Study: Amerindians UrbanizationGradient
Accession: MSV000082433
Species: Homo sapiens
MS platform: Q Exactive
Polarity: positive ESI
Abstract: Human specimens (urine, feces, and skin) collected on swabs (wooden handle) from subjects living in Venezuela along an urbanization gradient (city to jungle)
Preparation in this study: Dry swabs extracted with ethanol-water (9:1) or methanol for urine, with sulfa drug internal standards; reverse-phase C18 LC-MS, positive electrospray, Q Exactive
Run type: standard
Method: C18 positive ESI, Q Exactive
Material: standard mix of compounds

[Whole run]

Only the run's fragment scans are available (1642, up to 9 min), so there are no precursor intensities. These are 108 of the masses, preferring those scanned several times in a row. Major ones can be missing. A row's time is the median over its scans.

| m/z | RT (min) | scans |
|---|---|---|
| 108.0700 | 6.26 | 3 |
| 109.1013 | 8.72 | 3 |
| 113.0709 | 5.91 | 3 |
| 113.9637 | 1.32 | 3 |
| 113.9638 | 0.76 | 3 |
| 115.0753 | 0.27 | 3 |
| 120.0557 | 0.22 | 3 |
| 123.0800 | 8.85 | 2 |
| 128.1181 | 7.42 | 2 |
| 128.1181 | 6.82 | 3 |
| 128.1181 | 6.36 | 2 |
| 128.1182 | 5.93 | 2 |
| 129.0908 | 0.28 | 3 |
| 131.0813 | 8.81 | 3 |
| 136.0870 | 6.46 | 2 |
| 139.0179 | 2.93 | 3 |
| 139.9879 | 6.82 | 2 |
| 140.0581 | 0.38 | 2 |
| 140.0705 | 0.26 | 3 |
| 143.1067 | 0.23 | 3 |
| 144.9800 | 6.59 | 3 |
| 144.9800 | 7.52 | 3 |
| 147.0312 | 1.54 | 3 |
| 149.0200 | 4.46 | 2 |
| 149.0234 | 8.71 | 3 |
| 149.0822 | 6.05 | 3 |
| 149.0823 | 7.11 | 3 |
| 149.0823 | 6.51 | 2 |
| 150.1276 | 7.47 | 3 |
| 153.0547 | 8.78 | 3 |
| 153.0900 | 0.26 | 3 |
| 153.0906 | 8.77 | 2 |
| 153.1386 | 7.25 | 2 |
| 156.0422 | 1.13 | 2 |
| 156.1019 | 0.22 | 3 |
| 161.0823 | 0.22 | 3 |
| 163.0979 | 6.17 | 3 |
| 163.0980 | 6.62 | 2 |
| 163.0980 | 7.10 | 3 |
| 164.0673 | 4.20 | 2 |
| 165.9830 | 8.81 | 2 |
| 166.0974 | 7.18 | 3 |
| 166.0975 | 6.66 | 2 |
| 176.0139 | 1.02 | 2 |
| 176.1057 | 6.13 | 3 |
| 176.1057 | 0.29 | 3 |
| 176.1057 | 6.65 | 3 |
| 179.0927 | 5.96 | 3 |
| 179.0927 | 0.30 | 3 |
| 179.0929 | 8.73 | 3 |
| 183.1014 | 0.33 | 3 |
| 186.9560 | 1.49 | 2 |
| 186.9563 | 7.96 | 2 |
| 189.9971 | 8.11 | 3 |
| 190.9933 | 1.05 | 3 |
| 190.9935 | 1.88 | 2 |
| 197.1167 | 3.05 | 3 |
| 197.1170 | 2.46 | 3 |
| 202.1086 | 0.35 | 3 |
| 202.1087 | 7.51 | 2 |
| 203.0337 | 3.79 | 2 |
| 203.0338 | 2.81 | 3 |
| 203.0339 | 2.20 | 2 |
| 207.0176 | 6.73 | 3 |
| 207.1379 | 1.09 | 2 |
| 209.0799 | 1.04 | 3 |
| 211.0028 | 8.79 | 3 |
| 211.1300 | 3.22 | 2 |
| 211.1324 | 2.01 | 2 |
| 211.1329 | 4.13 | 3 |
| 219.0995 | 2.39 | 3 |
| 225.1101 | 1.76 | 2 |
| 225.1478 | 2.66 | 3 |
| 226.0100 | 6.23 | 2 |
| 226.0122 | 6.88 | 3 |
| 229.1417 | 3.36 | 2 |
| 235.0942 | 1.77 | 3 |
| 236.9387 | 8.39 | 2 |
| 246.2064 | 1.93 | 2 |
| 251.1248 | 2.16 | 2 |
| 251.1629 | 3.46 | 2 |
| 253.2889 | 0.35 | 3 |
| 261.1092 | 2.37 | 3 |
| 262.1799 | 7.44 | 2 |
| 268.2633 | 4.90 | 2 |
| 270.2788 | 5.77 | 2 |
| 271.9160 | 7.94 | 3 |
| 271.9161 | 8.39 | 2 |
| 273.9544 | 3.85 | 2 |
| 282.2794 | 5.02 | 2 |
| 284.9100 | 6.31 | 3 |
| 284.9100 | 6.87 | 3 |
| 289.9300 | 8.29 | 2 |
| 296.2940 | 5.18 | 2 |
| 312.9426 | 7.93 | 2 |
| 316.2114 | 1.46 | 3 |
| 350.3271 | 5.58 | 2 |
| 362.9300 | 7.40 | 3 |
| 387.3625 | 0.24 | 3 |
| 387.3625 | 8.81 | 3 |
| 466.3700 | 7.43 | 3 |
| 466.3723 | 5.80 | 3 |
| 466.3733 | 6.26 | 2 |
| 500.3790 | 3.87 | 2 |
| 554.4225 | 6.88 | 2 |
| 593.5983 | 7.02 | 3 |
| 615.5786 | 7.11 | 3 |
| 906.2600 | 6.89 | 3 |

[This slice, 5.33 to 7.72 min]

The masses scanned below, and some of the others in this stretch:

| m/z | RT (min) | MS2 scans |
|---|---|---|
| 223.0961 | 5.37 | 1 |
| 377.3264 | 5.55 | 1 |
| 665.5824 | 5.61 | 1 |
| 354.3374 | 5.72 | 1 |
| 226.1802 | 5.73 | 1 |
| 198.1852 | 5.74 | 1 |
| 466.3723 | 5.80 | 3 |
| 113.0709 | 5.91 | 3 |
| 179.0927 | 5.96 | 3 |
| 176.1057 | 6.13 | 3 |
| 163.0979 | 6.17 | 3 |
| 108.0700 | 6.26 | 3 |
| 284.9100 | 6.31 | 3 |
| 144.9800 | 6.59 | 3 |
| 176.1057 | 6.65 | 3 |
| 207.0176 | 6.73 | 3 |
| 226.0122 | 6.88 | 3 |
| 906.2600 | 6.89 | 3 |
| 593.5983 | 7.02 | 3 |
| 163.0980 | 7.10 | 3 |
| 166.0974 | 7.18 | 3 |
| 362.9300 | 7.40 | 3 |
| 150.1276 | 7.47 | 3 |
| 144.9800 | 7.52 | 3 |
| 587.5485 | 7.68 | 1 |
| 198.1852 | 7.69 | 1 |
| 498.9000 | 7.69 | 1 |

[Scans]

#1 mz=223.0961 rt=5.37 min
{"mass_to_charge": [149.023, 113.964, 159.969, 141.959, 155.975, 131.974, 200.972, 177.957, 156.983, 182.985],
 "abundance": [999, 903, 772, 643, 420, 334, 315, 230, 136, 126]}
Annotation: Likely Diethyl phthalate, CCOC(=O)c1ccccc1C(=O)OCC or a close isomer (C12H14O4, [M+H]+). Much of the strong signal is not assigned to this ion.

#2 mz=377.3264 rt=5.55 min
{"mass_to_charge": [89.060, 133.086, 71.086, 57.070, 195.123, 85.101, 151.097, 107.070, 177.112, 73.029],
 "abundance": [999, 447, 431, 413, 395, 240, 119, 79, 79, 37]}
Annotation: Composition C21H45O5+; not identified further. (p = 1.00).
Assigned peaks: 195.123 = C8H19O5+; 151.097 = C6H15O4+; 107.070 = C4H11O3+; 85.101 = C6H13+; 71.086 = C5H11+; 57.070 = C4H9+

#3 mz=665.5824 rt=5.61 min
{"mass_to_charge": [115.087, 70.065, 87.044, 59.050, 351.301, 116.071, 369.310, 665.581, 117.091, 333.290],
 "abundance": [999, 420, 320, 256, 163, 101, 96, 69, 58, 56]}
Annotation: Likely formula C40H76N2O5 ([M+H]+, ion C40H77N2O5+). (p = 0.93).
Assigned peaks: 665.581 = C40H77N2O5+ (precursor); 369.310 = C21H41N2O3+; 351.301 = C21H39N2O2+; 333.290 = C21H37N2O+; 116.071 = C5H10NO2+; 115.087 = C5H11N2O+; 87.044 = C4H7O2+; 70.065 = C4H8N+; 59.050 = C3H7O+
Possible structures for C40H76N2O5 [M+H]+ (probability): CCCCCCCCCCCCCC(CC(=O)NC(CCCN)C(=O)O)OC(=O)CCCCCCCCCC1CC1CCCCCC 47%; CCCCCCCCCC=CCCCCCCCC(=O)OC(CCCCCCCC)CCCCCCC(=O)NC(CCCN)C(=O)O 12%; CCCCCCC=CCCCCCCCC(=O)OC(CCCCCCCCCC)CCCCCCCC(=O)NC(CCCN)C(=O)O 3%; other 38%

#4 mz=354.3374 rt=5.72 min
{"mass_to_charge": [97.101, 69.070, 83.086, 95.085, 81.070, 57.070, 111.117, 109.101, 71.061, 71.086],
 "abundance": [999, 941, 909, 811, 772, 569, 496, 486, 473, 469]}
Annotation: Composition C22H44NO2+; not identified further. (p = 1.00).
Assigned peaks: 111.117 = C8H15+; 109.101 = C8H13+; 97.101 = C7H13+; 95.085 = C7H11+; 83.086 = C6H11+; 81.070 = C6H9+; 71.086 = C5H11+; 69.070 = C5H9+; 57.070 = C4H9+

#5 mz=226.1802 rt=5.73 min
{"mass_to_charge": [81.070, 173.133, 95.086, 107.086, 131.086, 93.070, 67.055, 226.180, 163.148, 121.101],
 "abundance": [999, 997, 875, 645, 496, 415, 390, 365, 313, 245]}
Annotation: Composition C13H24NO2+; not identified further. (p = 1.00).
Assigned peaks: 226.180 = C13H24NO2+ (precursor); 173.133 = C13H17+; 163.148 = C12H19+; 131.086 = C10H11+; 121.101 = C9H13+; 107.086 = C8H11+; 95.086 = C7H11+; 93.070 = C7H9+; 81.070 = C6H9+; 67.055 = C5H7+

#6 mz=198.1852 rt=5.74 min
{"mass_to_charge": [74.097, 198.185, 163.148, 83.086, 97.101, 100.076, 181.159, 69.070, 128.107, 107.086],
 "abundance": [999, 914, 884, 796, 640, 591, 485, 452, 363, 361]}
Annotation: Composition C12H24NO+; not identified further. (p = 1.00).
Assigned peaks: 198.185 = C12H24NO+ (precursor); 181.159 = C12H21O+; 163.148 = C12H19+; 128.107 = C7H14NO+; 107.086 = C8H11+; 100.076 = C5H10NO+; 97.101 = C7H13+; 83.086 = C6H11+; 74.097 = C4H12N+; 69.070 = C5H9+
Possible structures for C12H25NO2 [M+H-H2O]+ (probability): 3-hydroxydodecanamide, CCCCCCCCCC(O)CC(N)=O 7%; CCCCCCC(O)CCCCC(N)=O (in silico) 3%; other 90%

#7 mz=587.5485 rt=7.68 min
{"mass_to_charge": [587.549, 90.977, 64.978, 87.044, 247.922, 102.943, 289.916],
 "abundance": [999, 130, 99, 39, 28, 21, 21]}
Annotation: Reads as inorganic or metal-containing ion. (p = 0.80)

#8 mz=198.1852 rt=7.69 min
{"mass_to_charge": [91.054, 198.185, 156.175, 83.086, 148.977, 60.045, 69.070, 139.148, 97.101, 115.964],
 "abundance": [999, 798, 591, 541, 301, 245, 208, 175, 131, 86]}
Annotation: Likely formula C12H23NO ([M+H]+, ion C12H24NO+). (p = 0.85).
Assigned peaks: 198.185 = C12H24NO+ (precursor); 156.175 = C10H22N+; 139.148 = C10H19+; 97.101 = C7H13+; 91.054 = C7H7+; 83.086 = C6H11+; 69.070 = C5H9+; 60.045 = C2H6NO+

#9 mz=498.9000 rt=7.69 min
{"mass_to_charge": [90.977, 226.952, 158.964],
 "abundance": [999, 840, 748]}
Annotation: Reads as salt cluster ion. (p = 0.96)

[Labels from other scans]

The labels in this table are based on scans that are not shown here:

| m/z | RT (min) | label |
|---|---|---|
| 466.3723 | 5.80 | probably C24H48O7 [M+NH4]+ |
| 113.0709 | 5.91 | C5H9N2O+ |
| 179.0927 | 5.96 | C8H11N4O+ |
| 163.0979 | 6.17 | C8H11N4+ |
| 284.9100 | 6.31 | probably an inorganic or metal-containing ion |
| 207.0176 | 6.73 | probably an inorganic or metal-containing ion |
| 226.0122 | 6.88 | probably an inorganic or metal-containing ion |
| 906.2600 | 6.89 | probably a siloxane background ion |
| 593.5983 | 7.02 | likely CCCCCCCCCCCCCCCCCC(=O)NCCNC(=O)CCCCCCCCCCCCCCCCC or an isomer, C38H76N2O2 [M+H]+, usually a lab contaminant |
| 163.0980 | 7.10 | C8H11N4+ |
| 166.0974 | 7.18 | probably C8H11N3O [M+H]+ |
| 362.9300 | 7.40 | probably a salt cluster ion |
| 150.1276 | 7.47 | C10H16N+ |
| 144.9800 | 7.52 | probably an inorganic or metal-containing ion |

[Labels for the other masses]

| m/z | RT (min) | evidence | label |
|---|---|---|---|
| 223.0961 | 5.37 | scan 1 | likely Diethyl phthalate or an isomer, C12H14O4 [M+H]+ (the spectrum may be mixed), usually a lab contaminant |
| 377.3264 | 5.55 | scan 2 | C21H45O5+ |
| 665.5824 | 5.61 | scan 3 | probably C40H76N2O5 [M+H]+ |
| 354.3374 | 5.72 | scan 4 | C22H44NO2+ |
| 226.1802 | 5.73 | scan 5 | C13H24NO2+ |
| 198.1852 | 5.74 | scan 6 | C12H24NO+ |
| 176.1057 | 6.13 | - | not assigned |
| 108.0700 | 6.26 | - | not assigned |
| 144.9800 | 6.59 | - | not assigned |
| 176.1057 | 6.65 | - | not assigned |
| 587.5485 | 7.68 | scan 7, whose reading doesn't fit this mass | not assigned |
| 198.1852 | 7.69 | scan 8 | probably C12H23NO [M+H]+ |
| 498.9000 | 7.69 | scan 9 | probably a salt cluster ion |